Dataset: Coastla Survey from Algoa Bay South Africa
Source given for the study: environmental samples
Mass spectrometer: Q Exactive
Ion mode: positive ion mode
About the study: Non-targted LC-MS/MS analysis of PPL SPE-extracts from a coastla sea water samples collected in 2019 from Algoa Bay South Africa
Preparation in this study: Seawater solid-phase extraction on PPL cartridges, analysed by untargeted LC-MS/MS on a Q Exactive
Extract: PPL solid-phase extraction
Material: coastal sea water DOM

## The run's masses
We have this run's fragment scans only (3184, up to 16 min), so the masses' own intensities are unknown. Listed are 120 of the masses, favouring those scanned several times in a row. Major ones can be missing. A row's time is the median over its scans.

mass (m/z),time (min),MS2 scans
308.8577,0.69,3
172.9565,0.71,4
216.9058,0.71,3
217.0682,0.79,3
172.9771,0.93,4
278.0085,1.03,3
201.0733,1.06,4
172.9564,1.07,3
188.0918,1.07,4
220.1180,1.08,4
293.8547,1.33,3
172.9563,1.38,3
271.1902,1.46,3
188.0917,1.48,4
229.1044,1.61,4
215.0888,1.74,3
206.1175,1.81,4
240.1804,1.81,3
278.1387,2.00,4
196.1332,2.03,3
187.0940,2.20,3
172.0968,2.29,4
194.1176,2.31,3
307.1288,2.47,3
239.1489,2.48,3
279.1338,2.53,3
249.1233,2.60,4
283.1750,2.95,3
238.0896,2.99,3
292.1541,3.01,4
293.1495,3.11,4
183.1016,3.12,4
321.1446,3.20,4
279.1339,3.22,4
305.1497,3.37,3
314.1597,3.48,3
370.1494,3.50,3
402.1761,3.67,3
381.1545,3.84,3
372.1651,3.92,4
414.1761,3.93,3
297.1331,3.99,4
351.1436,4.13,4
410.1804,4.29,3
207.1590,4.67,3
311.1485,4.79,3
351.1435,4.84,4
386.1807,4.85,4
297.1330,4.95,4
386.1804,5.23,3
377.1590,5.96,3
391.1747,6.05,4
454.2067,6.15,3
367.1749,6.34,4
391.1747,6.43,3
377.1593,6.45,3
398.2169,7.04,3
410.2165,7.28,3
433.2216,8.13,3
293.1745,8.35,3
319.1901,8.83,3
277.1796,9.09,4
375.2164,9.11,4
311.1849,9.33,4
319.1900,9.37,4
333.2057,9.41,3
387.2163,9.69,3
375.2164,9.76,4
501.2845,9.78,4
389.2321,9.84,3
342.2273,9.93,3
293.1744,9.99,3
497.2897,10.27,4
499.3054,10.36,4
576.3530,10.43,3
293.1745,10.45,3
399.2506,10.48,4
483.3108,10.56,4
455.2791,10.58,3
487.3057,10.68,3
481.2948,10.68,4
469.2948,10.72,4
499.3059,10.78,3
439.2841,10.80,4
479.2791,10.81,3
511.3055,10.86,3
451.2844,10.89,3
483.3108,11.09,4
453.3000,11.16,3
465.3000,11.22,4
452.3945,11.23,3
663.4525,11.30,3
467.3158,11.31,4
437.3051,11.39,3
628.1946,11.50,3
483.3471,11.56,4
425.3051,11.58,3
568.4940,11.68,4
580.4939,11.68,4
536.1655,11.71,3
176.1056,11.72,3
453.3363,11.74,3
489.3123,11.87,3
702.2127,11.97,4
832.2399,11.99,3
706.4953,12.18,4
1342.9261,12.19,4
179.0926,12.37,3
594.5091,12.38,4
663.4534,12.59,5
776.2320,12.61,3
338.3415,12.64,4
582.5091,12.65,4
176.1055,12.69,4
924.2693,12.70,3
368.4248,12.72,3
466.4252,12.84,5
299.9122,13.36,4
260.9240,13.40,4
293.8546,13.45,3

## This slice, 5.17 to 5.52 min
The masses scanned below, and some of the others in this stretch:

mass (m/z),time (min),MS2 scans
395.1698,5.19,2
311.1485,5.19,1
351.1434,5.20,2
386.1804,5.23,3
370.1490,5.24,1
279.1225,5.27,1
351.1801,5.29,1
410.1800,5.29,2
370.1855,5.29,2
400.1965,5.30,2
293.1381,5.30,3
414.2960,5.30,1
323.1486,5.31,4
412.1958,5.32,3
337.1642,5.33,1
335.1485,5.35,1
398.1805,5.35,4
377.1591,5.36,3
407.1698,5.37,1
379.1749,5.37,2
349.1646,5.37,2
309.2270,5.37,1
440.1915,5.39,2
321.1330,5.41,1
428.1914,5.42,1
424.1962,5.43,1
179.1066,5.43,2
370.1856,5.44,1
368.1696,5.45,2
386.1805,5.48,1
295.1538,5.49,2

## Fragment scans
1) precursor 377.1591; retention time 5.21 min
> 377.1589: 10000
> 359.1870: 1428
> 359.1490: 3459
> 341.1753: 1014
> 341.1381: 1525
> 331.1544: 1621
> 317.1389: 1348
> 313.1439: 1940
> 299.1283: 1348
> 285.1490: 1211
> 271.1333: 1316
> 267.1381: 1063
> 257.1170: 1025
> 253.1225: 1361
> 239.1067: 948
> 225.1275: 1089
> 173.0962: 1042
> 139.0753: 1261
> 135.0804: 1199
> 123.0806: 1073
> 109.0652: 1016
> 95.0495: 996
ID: The ion is C20H25O7+.
Peak assignments: m/z 95.0495 C6H7O+; m/z 109.0652 C7H9O+; m/z 139.0753 C8H11O2+; m/z 225.1275 C16H17O+ (C4H8O6 lost); m/z 239.1067 C16H15O2+ (C4H10O5 lost); m/z 253.1225 C17H17O2+ (C3H8O5 lost); m/z 257.1170 C16H17O3+ (C4H8O4 lost); m/z 267.1381 C18H19O2+ (C2H6O5 lost); m/z 271.1333 C17H19O3+ (C3H6O4 lost); m/z 285.1490 C18H21O3+ (C2H4O4 lost); m/z 299.1283 C18H19O4+ (C2H6O3 lost); m/z 313.1439 C19H21O4+ (CH2O2 + H2O lost); m/z 317.1389 C18H21O5+ (C2H4O2 lost); m/z 331.1544 C19H23O5+ (CH2O2 lost); m/z 341.1381 C20H21O5+ (2 H2O lost); m/z 359.1490 C20H23O6+ (H2O lost); m/z 377.1589 C20H25O7+ (precursor)

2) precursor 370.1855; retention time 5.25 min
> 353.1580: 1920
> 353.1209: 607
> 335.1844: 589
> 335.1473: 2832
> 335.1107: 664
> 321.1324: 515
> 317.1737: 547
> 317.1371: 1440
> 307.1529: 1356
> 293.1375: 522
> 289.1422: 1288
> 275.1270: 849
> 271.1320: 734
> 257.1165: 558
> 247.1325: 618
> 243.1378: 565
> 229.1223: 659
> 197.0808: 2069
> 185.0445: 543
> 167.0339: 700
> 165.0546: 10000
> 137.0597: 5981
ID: Ion C18H28NO7+, likely [M+NH4]+ of C18H24O7; structure open.
Peak assignments: m/z 137.0597 C8H9O2+; m/z 165.0546 C9H9O3+; m/z 167.0339 C8H7O4+; m/z 185.0445 C8H9O5+ (C10H19NO2 lost); m/z 197.0808 C10H13O4+ (C8H15NO3 lost); m/z 229.1223 C15H17O2+; m/z 243.1378 C16H19O2+; m/z 247.1325 C15H19O3+ (C3H9NO4 lost)

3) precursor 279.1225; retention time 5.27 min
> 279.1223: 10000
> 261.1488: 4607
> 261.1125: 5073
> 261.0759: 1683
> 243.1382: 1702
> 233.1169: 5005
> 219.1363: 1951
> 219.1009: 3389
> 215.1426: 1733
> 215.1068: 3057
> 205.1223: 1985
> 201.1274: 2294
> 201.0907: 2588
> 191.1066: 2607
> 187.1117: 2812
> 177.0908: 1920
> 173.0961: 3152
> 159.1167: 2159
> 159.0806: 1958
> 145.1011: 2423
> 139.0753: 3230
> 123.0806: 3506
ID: The ion is C15H19O5+.
Peak assignments: m/z 139.0753 C8H11O2+ (C7H8O3 lost); m/z 159.0806 C11H11O+ (C4H8O4 lost); m/z 177.0908 C11H13O2+ (C4H6O3 lost); m/z 191.1066 C12H15O2+ (C3H4O3 lost); m/z 201.0907 C13H13O2+ (C2H6O3 lost); m/z 201.1274 C14H17O+ (CH2O4 lost); m/z 205.1223 C13H17O2+ (C2H2O3 lost); m/z 215.1068 C14H15O2+ (CH2O2 + H2O lost); m/z 233.1169 C14H17O3+ (CH2O2 lost); m/z 261.1125 C15H17O4+ (H2O lost); m/z 279.1223 C15H19O5+ (precursor)

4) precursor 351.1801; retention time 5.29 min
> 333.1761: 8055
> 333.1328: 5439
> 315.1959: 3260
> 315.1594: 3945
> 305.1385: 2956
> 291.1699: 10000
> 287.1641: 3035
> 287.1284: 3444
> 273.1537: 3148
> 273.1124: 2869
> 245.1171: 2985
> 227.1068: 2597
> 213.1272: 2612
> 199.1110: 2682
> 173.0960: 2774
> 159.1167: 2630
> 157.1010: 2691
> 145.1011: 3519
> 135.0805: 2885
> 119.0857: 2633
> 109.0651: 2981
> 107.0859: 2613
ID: Ion C19H27O6+, likely [M+H]+ of C19H26O6; structure open. This scan alone may not settle the call.
Peak assignments: m/z 107.0859 C8H11+; m/z 109.0651 C7H9O+; m/z 119.0857 C9H11+; m/z 213.1272 C15H17O+ (C4H10O5 lost); m/z 245.1171 C15H17O3+ (C4H10O3 lost); m/z 273.1124 C16H17O4+; m/z 287.1284 C17H19O4+; m/z 287.1641 C18H23O3+ (CH2O2 + H2O lost); m/z 305.1385 C17H21O5+ (C2H6O lost); m/z 315.1594 C19H23O4+ (2 H2O lost)

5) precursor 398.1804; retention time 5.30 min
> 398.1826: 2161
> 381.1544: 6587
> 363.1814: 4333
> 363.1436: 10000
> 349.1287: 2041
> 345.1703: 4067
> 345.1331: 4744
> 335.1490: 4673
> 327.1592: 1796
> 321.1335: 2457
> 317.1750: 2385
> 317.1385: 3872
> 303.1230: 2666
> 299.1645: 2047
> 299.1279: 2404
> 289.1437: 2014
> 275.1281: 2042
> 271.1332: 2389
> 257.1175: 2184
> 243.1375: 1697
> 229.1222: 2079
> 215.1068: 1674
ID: Ion C19H28NO8+, likely [M+NH4]+ of C19H24O8; structure open.
Peak assignments: m/z 215.1068 C14H15O2+ (C5H13NO6 lost); m/z 229.1222 C15H17O2+ (C4H11NO6 lost); m/z 243.1375 C16H19O2+ (C3H9NO6 lost); m/z 257.1175 C16H17O3+; m/z 271.1332 C17H19O3+; m/z 275.1281 C16H19O4+ (C3H9NO4 lost); m/z 289.1437 C17H21O4+ (C2H7NO4 lost); m/z 299.1279 C18H19O4+; m/z 303.1230 C17H19O5+; m/z 317.1385 C18H21O5+; m/z 321.1335 C17H21O6+ (C2H7NO2 lost); m/z 335.1490 C18H23O6+ (CH5NO2 lost); m/z 345.1331 C19H21O6+ (2 H2O + NH3 lost); m/z 349.1287 C18H21O7+; m/z 363.1436 C19H23O7+ (H2O + NH3 lost); m/z 381.1544 C19H25O8+ (NH3 lost); m/z 398.1826 C19H28NO8+ (precursor)

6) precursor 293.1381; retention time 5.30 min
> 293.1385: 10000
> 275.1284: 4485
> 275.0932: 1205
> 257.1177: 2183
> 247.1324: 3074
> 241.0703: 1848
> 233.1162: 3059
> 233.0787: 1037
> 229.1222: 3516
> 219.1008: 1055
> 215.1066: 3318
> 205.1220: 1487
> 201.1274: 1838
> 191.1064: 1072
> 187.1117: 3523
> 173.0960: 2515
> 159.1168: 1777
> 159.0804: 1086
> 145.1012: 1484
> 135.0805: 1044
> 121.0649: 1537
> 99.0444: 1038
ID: The ion is C16H21O5+.
Peak assignments: m/z 99.0444 C5H7O2+ (C11H14O3 lost); m/z 121.0649 C8H9O+ (C8H12O4 lost); m/z 159.0804 C11H11O+ (C5H10O4 lost); m/z 191.1064 C12H15O2+ (C4H6O3 lost); m/z 201.1274 C14H17O+ (C2H4O4 lost); m/z 205.1220 C13H17O2+ (C3H4O3 lost); m/z 215.1066 C14H15O2+ (C2H6O3 lost); m/z 229.1222 C15H17O2+ (CH2O2 + H2O lost); m/z 247.1324 C15H19O3+ (CH2O2 lost); m/z 257.1177 C16H17O3+ (2 H2O lost); m/z 275.1284 C16H19O4+ (H2O lost); m/z 293.1385 C16H21O5+ (precursor)

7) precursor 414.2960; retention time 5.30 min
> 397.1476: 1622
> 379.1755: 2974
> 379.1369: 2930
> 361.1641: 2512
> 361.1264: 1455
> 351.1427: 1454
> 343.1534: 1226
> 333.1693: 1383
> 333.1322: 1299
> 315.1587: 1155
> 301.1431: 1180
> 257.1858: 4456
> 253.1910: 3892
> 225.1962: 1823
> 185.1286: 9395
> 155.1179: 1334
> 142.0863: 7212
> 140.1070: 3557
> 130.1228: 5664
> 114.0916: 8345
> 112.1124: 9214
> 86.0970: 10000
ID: Formula candidates: C21H40N3O5+, score 0.49. Low-mass fragments fit 155.1179 C8H15N2O+, 142.0863 C7H12NO2+, 140.1070 C8H14NO+, 130.1228 C7H16NO+, 114.0916 C6H12NO+, 112.1124 C7H14N+, 86.0970 C5H12N+.

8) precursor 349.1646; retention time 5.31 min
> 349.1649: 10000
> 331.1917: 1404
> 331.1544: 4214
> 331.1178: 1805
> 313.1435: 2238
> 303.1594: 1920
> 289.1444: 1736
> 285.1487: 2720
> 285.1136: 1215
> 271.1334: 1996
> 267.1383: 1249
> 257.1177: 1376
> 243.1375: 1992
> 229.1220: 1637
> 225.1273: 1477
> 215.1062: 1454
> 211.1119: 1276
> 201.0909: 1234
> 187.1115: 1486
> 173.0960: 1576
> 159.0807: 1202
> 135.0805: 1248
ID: The ion is C19H25O6+.
Peak assignments: m/z 159.0807 C11H11O+ (C8H14O5 lost); m/z 201.0909 C13H13O2+ (C6H12O4 lost); m/z 211.1119 C15H15O+ (C4H10O5 lost); m/z 215.1062 C14H15O2+ (C5H10O4 lost); m/z 225.1273 C16H17O+ (C3H8O5 lost); m/z 229.1220 C15H17O2+ (C4H8O4 lost); m/z 243.1375 C16H19O2+ (C3H6O4 lost); m/z 257.1177 C16H17O3+ (C3H8O3 lost); m/z 267.1383 C18H19O2+; m/z 271.1334 C17H19O3+ (C2H6O3 lost); m/z 285.1487 C18H21O3+ (CH2O2 + H2O lost); m/z 289.1444 C17H21O4+ (C2H4O2 lost); m/z 303.1594 C18H23O4+ (CH2O2 lost); m/z 313.1435 C19H21O4+ (2 H2O lost); m/z 331.1544 C19H23O5+ (H2O lost); m/z 349.1649 C19H25O6+ (precursor)

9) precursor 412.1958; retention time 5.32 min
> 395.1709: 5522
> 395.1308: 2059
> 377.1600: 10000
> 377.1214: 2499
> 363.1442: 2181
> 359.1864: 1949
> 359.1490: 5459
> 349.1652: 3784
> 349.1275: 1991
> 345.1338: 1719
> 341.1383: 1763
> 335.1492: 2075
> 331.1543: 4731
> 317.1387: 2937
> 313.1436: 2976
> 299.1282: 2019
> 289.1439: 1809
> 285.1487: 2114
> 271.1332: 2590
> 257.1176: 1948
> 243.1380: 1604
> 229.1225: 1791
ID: Ion C20H30NO8+, likely [M+NH4]+ of C20H26O8; structure open.
Peak assignments: m/z 229.1225 C15H17O2+ (C5H13NO6 lost); m/z 243.1380 C16H19O2+ (C4H11NO6 lost); m/z 271.1332 C17H19O3+; m/z 285.1487 C18H21O3+; m/z 289.1439 C17H21O4+ (C3H9NO4 lost); m/z 299.1282 C18H19O4+; m/z 313.1436 C19H21O4+; m/z 317.1387 C18H21O5+; m/z 331.1543 C19H23O5+; m/z 335.1492 C18H23O6+ (C2H7NO2 lost); m/z 341.1383 C20H21O5+; m/z 345.1338 C19H21O6+; m/z 349.1652 C19H25O6+ (CH5NO2 lost); m/z 359.1490 C20H23O6+ (2 H2O + NH3 lost); m/z 363.1442 C19H23O7+; m/z 377.1600 C20H25O7+ (H2O + NH3 lost); m/z 395.1709 C20H27O8+ (NH3 lost)

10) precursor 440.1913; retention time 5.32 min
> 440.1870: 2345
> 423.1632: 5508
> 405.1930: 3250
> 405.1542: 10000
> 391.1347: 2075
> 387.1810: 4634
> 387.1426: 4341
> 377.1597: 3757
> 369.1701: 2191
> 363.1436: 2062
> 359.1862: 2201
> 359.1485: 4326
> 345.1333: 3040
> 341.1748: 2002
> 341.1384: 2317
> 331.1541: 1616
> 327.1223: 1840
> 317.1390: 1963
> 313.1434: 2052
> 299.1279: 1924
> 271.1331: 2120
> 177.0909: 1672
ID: Ion C21H30NO9+, likely [M+NH4]+ of C21H26O9; structure open.
Peak assignments: m/z 177.0909 C11H13O2+; m/z 271.1331 C17H19O3+ (C4H11NO6 lost); m/z 299.1279 C18H19O4+; m/z 313.1434 C19H21O4+; m/z 317.1390 C18H21O5+ (C3H9NO4 lost); m/z 327.1223 C19H19O5+; m/z 331.1541 C19H23O5+ (C2H7NO4 lost); m/z 341.1384 C20H21O5+; m/z 345.1333 C19H21O6+; m/z 359.1485 C20H23O6+; m/z 363.1436 C19H23O7+ (C2H7NO2 lost); m/z 377.1597 C20H25O7+ (CH5NO2 lost); m/z 405.1542 C21H25O8+ (H2O + NH3 lost); m/z 440.1870 C21H30NO9+ (precursor)

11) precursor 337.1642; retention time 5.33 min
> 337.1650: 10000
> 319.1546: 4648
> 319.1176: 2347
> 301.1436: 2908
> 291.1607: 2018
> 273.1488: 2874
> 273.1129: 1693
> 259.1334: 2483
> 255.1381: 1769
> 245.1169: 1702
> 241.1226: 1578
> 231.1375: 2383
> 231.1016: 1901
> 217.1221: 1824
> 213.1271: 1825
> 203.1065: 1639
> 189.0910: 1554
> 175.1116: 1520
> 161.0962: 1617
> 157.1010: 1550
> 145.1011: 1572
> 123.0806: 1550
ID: The ion is C18H25O6+.
Peak assignments: m/z 189.0910 C12H13O2+ (C6H12O4 lost); m/z 203.1065 C13H15O2+ (C5H10O4 lost); m/z 213.1271 C15H17O+ (C3H8O5 lost); m/z 217.1221 C14H17O2+ (C4H8O4 lost); m/z 231.1016 C14H15O3+ (C4H10O3 lost); m/z 231.1375 C15H19O2+ (C3H6O4 lost); m/z 241.1226 C16H17O2+; m/z 245.1169 C15H17O3+ (C3H8O3 lost); m/z 255.1381 C17H19O2+; m/z 259.1334 C16H19O3+ (C2H6O3 lost); m/z 273.1129 C16H17O4+; m/z 273.1488 C17H21O3+ (CH2O2 + H2O lost); m/z 301.1436 C18H21O4+ (2 H2O lost); m/z 319.1546 C18H23O5+ (H2O lost); m/z 337.1650 C18H25O6+ (precursor)

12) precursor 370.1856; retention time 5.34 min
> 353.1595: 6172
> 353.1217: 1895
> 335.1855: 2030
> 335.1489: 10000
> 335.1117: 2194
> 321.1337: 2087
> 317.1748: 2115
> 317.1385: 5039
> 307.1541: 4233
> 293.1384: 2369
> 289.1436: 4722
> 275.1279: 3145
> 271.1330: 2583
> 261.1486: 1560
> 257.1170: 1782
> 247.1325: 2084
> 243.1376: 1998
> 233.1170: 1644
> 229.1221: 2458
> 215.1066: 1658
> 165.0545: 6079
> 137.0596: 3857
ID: Ion C18H28NO7+, likely [M+NH4]+ of C18H24O7; structure open.
Peak assignments: m/z 137.0596 C8H9O2+; m/z 165.0545 C9H9O3+; m/z 229.1221 C15H17O2+; m/z 233.1170 C14H17O3+ (C4H11NO4 lost); m/z 243.1376 C16H19O2+; m/z 247.1325 C15H19O3+ (C3H9NO4 lost); m/z 257.1170 C16H17O3+; m/z 261.1486 C16H21O3+ (C2H7NO4 lost); m/z 271.1330 C17H19O3+; m/z 275.1279 C16H19O4+; m/z 289.1436 C17H21O4+; m/z 293.1384 C16H21O5+ (C2H7NO2 lost); m/z 307.1541 C17H23O5+ (CH5NO2 lost); m/z 317.1385 C18H21O5+ (2 H2O + NH3 lost); m/z 321.1337 C17H21O6+; m/z 335.1489 C18H23O6+ (H2O + NH3 lost); m/z 353.1595 C18H25O7+ (NH3 lost)

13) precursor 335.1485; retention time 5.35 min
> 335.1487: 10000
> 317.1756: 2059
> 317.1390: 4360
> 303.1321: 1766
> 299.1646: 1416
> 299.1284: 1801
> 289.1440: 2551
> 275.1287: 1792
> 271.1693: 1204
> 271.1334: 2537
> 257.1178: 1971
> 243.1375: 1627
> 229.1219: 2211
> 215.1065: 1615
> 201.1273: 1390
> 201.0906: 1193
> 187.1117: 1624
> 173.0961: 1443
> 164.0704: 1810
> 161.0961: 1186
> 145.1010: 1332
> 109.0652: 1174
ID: The ion is C18H23O6+.
Peak assignments: m/z 109.0652 C7H9O+; m/z 201.0906 C13H13O2+ (C5H10O4 lost); m/z 201.1273 C14H17O+ (C4H6O5 lost); m/z 215.1065 C14H15O2+ (C4H8O4 lost); m/z 229.1219 C15H17O2+ (C3H6O4 lost); m/z 243.1375 C16H19O2+ (C2H4O4 lost); m/z 257.1178 C16H17O3+ (C2H6O3 lost); m/z 271.1334 C17H19O3+ (CH2O2 + H2O lost); m/z 275.1287 C16H19O4+ (C2H4O2 lost); m/z 289.1440 C17H21O4+ (CH2O2 lost); m/z 299.1284 C18H19O4+ (2 H2O lost); m/z 317.1390 C18H21O5+ (H2O lost); m/z 335.1487 C18H23O6+ (precursor)

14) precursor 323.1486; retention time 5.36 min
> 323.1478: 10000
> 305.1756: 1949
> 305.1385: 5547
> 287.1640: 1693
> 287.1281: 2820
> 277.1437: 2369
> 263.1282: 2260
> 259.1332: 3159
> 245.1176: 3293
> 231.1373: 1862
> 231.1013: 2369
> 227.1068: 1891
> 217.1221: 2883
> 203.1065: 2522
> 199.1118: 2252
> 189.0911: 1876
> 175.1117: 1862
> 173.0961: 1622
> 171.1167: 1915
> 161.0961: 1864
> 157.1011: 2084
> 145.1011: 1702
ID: The ion is C17H23O6+.
Peak assignments: m/z 171.1167 C13H15+ (C4H8O6 lost); m/z 189.0911 C12H13O2+ (C5H10O4 lost); m/z 199.1118 C14H15O+ (C3H8O5 lost); m/z 203.1065 C13H15O2+ (C4H8O4 lost); m/z 217.1221 C14H17O2+ (C3H6O4 lost); m/z 227.1068 C15H15O2+; m/z 231.1013 C14H15O3+ (C3H8O3 lost); m/z 245.1176 C15H17O3+ (C2H6O3 lost); m/z 259.1332 C16H19O3+ (CH2O2 + H2O lost); m/z 263.1282 C15H19O4+ (C2H4O2 lost); m/z 277.1437 C16H21O4+ (CH2O2 lost); m/z 287.1281 C17H19O4+ (2 H2O lost); m/z 305.1385 C17H21O5+ (H2O lost); m/z 323.1478 C17H23O6+ (precursor)

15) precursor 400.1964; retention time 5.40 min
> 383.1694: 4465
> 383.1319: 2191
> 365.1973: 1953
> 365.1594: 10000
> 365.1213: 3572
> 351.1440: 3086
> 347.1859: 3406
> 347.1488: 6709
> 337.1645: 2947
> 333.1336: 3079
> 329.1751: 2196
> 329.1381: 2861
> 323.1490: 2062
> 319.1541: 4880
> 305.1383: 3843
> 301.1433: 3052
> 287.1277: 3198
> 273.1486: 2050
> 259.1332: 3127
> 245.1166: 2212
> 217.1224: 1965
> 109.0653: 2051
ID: Ion C19H30NO8+, likely [M+NH4]+ of C19H26O8; structure open.
Peak assignments: m/z 109.0653 C7H9O+; m/z 217.1224 C14H17O2+ (C5H13NO6 lost); m/z 259.1332 C16H19O3+; m/z 273.1486 C17H21O3+; m/z 287.1277 C17H19O4+; m/z 301.1433 C18H21O4+; m/z 305.1383 C17H21O5+; m/z 319.1541 C18H23O5+; m/z 323.1490 C17H23O6+ (C2H7NO2 lost); m/z 329.1381 C19H21O5+; m/z 333.1336 C18H21O6+; m/z 337.1645 C18H25O6+ (CH5NO2 lost); m/z 347.1488 C19H23O6+ (2 H2O + NH3 lost); m/z 351.1440 C18H23O7+; m/z 365.1594 C19H25O7+ (H2O + NH3 lost)

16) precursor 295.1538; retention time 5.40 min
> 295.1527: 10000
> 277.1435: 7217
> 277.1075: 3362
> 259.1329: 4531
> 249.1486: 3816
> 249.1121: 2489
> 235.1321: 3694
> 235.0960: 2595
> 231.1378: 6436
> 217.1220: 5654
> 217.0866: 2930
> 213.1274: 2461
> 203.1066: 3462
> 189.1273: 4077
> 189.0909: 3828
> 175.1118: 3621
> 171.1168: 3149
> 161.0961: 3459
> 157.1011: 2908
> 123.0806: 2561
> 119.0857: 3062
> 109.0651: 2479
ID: Ion C16H23O5+, likely [M+H]+ of C16H22O5; structure open.
Peak assignments: m/z 109.0651 C7H9O+ (C9H14O4 lost); m/z 119.0857 C9H11+ (C7H12O5 lost); m/z 171.1168 C13H15+ (C3H8O5 lost); m/z 189.0909 C12H13O2+ (C4H10O3 lost); m/z 189.1273 C13H17O+ (C3H6O4 lost); m/z 203.1066 C13H15O2+ (C3H8O3 lost); m/z 213.1274 C15H17O+; m/z 217.0866 C13H13O3+; m/z 217.1220 C14H17O2+ (C2H6O3 lost); m/z 231.1378 C15H19O2+ (CH2O2 + H2O lost); m/z 235.0960 C13H15O4+ (C3H8O lost); m/z 249.1121 C14H17O4+ (C2H6O lost); m/z 249.1486 C15H21O3+ (CH2O2 lost); m/z 259.1329 C16H19O3+ (2 H2O lost); m/z 277.1435 C16H21O4+ (H2O lost); m/z 295.1527 C16H23O5+ (precursor)

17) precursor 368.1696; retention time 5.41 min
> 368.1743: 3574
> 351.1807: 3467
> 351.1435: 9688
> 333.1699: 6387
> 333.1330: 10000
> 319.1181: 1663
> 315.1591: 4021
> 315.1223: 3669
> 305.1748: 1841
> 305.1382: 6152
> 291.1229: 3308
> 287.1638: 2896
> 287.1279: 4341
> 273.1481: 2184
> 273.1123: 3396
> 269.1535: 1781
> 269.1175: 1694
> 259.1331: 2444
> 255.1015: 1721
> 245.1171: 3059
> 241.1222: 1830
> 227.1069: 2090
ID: Ion C18H26NO7+, likely [M+NH4]+ of C18H22O7; structure open.
Peak assignments: m/z 227.1069 C15H15O2+; m/z 241.1222 C16H17O2+; m/z 245.1171 C15H17O3+ (C3H9NO4 lost); m/z 255.1015 C16H15O3+; m/z 259.1331 C16H19O3+ (C2H7NO4 lost); m/z 269.1175 C17H17O3+; m/z 273.1123 C16H17O4+; m/z 273.1481 C17H21O3+ (CH5NO4 lost); m/z 287.1279 C17H19O4+; m/z 291.1229 C16H19O5+ (C2H7NO2 lost); m/z 305.1382 C17H21O5+ (CH5NO2 lost); m/z 315.1223 C18H19O5+ (2 H2O + NH3 lost); m/z 319.1181 C17H19O6+; m/z 333.1330 C18H21O6+ (H2O + NH3 lost); m/z 351.1435 C18H23O7+ (NH3 lost); m/z 368.1743 C18H26NO7+ (precursor)

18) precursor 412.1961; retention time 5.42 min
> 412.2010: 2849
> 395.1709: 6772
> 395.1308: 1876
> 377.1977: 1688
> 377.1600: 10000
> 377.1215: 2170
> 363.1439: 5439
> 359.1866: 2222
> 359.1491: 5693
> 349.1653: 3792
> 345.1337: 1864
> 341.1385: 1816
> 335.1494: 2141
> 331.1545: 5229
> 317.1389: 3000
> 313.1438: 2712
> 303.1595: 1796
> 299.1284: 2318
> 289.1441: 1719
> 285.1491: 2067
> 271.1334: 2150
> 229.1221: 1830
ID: Ion C20H30NO8+, likely [M+NH4]+ of C20H26O8; structure open.
Peak assignments: m/z 229.1221 C15H17O2+ (C5H13NO6 lost); m/z 271.1334 C17H19O3+; m/z 285.1491 C18H21O3+; m/z 289.1441 C17H21O4+ (C3H9NO4 lost); m/z 299.1284 C18H19O4+; m/z 303.1595 C18H23O4+ (C2H7NO4 lost); m/z 313.1438 C19H21O4+; m/z 317.1389 C18H21O5+; m/z 331.1545 C19H23O5+; m/z 335.1494 C18H23O6+ (C2H7NO2 lost); m/z 341.1385 C20H21O5+; m/z 345.1337 C19H21O6+; m/z 349.1653 C19H25O6+ (CH5NO2 lost); m/z 359.1491 C20H23O6+ (2 H2O + NH3 lost); m/z 363.1439 C19H23O7+; m/z 377.1600 C20H25O7+ (H2O + NH3 lost); m/z 395.1709 C20H27O8+ (NH3 lost); m/z 412.2010 C20H30NO8+ (precursor)

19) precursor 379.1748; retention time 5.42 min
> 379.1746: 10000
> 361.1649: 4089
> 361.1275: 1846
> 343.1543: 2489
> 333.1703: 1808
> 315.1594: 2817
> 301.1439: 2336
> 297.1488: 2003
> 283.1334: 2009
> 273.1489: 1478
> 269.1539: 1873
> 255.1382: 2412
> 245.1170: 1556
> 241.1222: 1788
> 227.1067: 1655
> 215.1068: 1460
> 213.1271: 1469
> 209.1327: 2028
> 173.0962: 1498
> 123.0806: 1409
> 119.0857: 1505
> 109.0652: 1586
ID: The ion is C20H27O7+.
Peak assignments: m/z 109.0652 C7H9O+; m/z 119.0857 C9H11+; m/z 209.1327 C16H17+ (C4H10O7 lost); m/z 213.1271 C15H17O+ (C5H10O6 lost); m/z 215.1068 C14H15O2+ (C6H12O5 lost); m/z 227.1067 C15H15O2+ (C5H12O5 lost); m/z 241.1222 C16H17O2+ (C4H10O5 lost); m/z 245.1170 C15H17O3+ (C5H10O4 lost); m/z 255.1382 C17H19O2+ (C3H8O5 lost); m/z 269.1539 C18H21O2+ (C2H6O5 lost); m/z 273.1489 C17H21O3+ (C3H6O4 lost); m/z 283.1334 C18H19O3+; m/z 297.1488 C19H21O3+; m/z 301.1439 C18H21O4+ (C2H6O3 lost); m/z 315.1594 C19H23O4+ (CH2O2 + H2O lost); m/z 333.1703 C19H25O5+ (CH2O2 lost); m/z 343.1543 C20H23O5+ (2 H2O lost); m/z 361.1649 C20H25O6+ (H2O lost); m/z 379.1746 C20H27O7+ (precursor)

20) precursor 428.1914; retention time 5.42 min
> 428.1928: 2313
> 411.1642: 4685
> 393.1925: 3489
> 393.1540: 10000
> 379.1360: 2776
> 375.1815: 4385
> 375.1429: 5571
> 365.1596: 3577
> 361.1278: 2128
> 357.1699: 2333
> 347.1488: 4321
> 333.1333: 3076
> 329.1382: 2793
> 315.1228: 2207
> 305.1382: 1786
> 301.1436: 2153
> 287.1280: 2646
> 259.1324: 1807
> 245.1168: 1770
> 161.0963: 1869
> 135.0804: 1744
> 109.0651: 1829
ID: Ion C20H30NO9+, likely [M+NH4]+ of C20H26O9; structure open.
Peak assignments: m/z 109.0651 C7H9O+; m/z 245.1168 C15H17O3+ (C5H13NO6 lost); m/z 259.1324 C16H19O3+ (C4H11NO6 lost); m/z 287.1280 C17H19O4+; m/z 301.1436 C18H21O4+; m/z 305.1382 C17H21O5+ (C3H9NO4 lost); m/z 315.1228 C18H19O5+; m/z 329.1382 C19H21O5+; m/z 333.1333 C18H21O6+; m/z 347.1488 C19H23O6+; m/z 361.1278 C19H21O7+; m/z 365.1596 C19H25O7+ (CH5NO2 lost); m/z 393.1540 C20H25O8+ (H2O + NH3 lost); m/z 428.1928 C20H30NO9+ (precursor)

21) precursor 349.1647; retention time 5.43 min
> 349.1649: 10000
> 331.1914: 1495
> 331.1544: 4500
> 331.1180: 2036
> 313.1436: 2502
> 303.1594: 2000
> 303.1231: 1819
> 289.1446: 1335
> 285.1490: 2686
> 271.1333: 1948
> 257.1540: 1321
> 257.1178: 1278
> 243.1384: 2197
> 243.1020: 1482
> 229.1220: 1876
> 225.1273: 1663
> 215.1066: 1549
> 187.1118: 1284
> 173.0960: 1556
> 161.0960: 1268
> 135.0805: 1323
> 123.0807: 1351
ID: The ion is C19H25O6+.
Peak assignments: m/z 215.1066 C14H15O2+ (C5H10O4 lost); m/z 225.1273 C16H17O+ (C3H8O5 lost); m/z 229.1220 C15H17O2+ (C4H8O4 lost); m/z 243.1020 C15H15O3+ (C4H10O3 lost); m/z 243.1384 C16H19O2+ (C3H6O4 lost); m/z 257.1178 C16H17O3+ (C3H8O3 lost); m/z 257.1540 C17H21O2+ (C2H4O4 lost); m/z 271.1333 C17H19O3+ (C2H6O3 lost); m/z 285.1490 C18H21O3+ (CH2O2 + H2O lost); m/z 289.1446 C17H21O4+ (C2H4O2 lost); m/z 303.1231 C17H19O5+ (C2H6O lost); m/z 303.1594 C18H23O4+ (CH2O2 lost); m/z 313.1436 C19H21O4+ (2 H2O lost); m/z 331.1544 C19H23O5+ (H2O lost); m/z 349.1649 C19H25O6+ (precursor)

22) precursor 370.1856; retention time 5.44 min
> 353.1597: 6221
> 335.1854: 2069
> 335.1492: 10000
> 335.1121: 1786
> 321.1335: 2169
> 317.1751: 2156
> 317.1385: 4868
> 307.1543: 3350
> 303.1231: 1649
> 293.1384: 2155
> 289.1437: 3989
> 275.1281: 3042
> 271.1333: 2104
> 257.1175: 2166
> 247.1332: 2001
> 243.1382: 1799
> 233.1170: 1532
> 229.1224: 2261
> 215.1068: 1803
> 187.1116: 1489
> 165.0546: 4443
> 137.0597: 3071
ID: Ion C18H28NO7+, likely [M+NH4]+ of C18H24O7; structure open.
Peak assignments: m/z 137.0597 C8H9O2+; m/z 165.0546 C9H9O3+; m/z 229.1224 C15H17O2+; m/z 233.1170 C14H17O3+ (C4H11NO4 lost); m/z 243.1382 C16H19O2+; m/z 247.1332 C15H19O3+ (C3H9NO4 lost); m/z 257.1175 C16H17O3+; m/z 271.1333 C17H19O3+; m/z 275.1281 C16H19O4+; m/z 289.1437 C17H21O4+; m/z 293.1384 C16H21O5+ (C2H7NO2 lost); m/z 303.1231 C17H19O5+; m/z 307.1543 C17H23O5+ (CH5NO2 lost); m/z 317.1385 C18H21O5+ (2 H2O + NH3 lost); m/z 321.1335 C17H21O6+; m/z 335.1492 C18H23O6+ (H2O + NH3 lost); m/z 353.1597 C18H25O7+ (NH3 lost)

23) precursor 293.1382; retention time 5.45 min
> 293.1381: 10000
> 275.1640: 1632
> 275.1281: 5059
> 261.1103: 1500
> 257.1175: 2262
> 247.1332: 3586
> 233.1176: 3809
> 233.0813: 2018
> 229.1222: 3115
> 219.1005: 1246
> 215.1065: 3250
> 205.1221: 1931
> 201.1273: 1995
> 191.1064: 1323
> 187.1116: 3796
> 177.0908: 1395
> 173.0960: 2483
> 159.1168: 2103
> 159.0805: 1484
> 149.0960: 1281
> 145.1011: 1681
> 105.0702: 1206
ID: The ion is C16H21O5+.
Peak assignments: m/z 105.0702 C8H9+ (C8H12O5 lost); m/z 159.0805 C11H11O+ (C5H10O4 lost); m/z 177.0908 C11H13O2+ (C5H8O3 lost); m/z 191.1064 C12H15O2+ (C4H6O3 lost); m/z 201.1273 C14H17O+ (C2H4O4 lost); m/z 205.1221 C13H17O2+ (C3H4O3 lost); m/z 215.1065 C14H15O2+ (C2H6O3 lost); m/z 229.1222 C15H17O2+ (CH2O2 + H2O lost); m/z 233.0813 C13H13O4+ (C3H8O lost); m/z 233.1176 C14H17O3+ (C2H4O2 lost); m/z 247.1332 C15H19O3+ (CH2O2 lost); m/z 257.1175 C16H17O3+ (2 H2O lost); m/z 275.1281 C16H19O4+ (H2O lost); m/z 293.1381 C16H21O5+ (precursor)

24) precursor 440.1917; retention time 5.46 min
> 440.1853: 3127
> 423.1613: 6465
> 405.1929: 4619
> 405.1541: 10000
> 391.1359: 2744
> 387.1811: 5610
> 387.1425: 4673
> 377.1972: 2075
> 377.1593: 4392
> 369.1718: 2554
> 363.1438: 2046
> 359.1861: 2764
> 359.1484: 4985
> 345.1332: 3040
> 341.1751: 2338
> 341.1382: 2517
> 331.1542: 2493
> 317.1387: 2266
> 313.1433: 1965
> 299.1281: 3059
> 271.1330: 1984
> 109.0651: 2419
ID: Ion C21H30NO9+, likely [M+NH4]+ of C21H26O9; structure open.
Peak assignments: m/z 109.0651 C7H9O+; m/z 271.1330 C17H19O3+ (C4H11NO6 lost); m/z 299.1281 C18H19O4+; m/z 313.1433 C19H21O4+; m/z 317.1387 C18H21O5+ (C3H9NO4 lost); m/z 331.1542 C19H23O5+ (C2H7NO4 lost); m/z 341.1382 C20H21O5+; m/z 345.1332 C19H21O6+; m/z 359.1484 C20H23O6+; m/z 363.1438 C19H23O7+ (C2H7NO2 lost); m/z 377.1593 C20H25O7+ (CH5NO2 lost); m/z 405.1541 C21H25O8+ (H2O + NH3 lost)

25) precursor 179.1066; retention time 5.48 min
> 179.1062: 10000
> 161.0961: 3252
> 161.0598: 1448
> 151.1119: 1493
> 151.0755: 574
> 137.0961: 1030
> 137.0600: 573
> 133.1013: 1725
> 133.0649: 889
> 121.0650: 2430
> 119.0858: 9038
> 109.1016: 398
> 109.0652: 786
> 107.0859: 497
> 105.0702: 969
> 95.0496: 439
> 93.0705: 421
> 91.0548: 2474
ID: The ion is C11H15O2+.
Peak assignments: m/z 91.0548 C7H7+ (C4H8O2 lost); m/z 93.0705 C7H9+ (C4H6O2 lost); m/z 95.0496 C6H7O+ (C5H8O lost); m/z 105.0702 C8H9+ (C3H6O2 lost); m/z 107.0859 C8H11+ (C3H4O2 lost); m/z 109.0652 C7H9O+ (C4H6O lost); m/z 109.1016 C8H13+ (C3H2O2 lost); m/z 119.0858 C9H11+ (C2H4O2 lost); m/z 121.0650 C8H9O+ (C3H6O lost); m/z 133.0649 C9H9O+ (C2H6O lost); m/z 137.0600 C8H9O2+ (C3H6 lost); m/z 137.0961 C9H13O+ (C2H2O lost); m/z 151.0755 C9H11O2+ (C2H4 lost); m/z 151.1119 C10H15O+ (CO lost); m/z 179.1062 C11H15O2+ (precursor)

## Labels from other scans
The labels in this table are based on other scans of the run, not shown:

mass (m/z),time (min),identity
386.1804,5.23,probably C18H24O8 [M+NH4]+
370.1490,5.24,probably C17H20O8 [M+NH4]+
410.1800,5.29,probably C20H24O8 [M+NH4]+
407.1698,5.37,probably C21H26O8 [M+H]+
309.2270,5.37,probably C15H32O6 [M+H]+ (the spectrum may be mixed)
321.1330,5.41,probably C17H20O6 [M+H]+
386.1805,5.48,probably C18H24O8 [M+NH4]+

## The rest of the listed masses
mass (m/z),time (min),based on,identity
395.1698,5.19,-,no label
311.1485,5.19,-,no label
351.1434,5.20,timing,probably [M+H-H2O]+ of the molecule that gives 386.1804 (C18H24O8)
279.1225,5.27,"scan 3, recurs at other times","C15H19O5+ (perhaps background, or a peak's tail)"
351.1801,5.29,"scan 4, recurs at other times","probably C19H26O6 [M+H]+ (perhaps background, or a peak's tail)"
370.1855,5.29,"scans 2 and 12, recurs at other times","probably C18H24O7 [M+NH4]+ (perhaps background, or a peak's tail)"
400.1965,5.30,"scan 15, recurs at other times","probably C19H26O8 [M+NH4]+ (perhaps background, or a peak's tail)"
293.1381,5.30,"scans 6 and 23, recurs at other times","C16H21O5+ (perhaps background, or a peak's tail)"
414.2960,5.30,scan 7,no label
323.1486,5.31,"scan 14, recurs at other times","C17H23O6+ (perhaps background, or a peak's tail)"
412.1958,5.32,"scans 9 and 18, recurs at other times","probably C20H26O8 [M+NH4]+ (perhaps background, or a peak's tail)"
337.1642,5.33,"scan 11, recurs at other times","C18H25O6+ (perhaps background, or a peak's tail)"
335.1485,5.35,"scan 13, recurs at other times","C18H23O6+ (perhaps background, or a peak's tail)"
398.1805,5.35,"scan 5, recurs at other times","probably C19H24O8 [M+NH4]+ (perhaps background, or a peak's tail)"
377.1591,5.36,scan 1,C20H25O7+
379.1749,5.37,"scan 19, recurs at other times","C20H27O7+ (perhaps background, or a peak's tail)"
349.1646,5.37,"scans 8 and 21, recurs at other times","C19H25O6+ (perhaps background, or a peak's tail)"
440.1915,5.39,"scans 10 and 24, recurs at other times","probably C21H26O9 [M+NH4]+ (perhaps background, or a peak's tail)"
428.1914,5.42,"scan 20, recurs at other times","probably C20H26O9 [M+NH4]+ (perhaps background, or a peak's tail)"
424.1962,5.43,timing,probably [M+NH4]+ of the molecule that gives 407.1698 (C21H26O8)
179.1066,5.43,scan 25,C11H15O2+
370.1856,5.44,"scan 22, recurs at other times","probably C18H24O7 [M+NH4]+ (perhaps background, or a peak's tail)"
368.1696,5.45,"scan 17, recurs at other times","probably C18H22O7 [M+NH4]+ (perhaps background, or a peak's tail)"
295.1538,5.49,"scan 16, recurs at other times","probably C16H22O5 [M+H]+ (perhaps background, or a peak's tail)"

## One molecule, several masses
- At 5.23 min, 2 masses probably come from one molecule, C18H24O8: 386.1804 [M+NH4]+ and 351.1434 [M+H-H2O]+.
- At 5.37 min, 2 masses probably come from one molecule, C21H26O8: 407.1698 [M+H]+ and 424.1962 [M+NH4]+.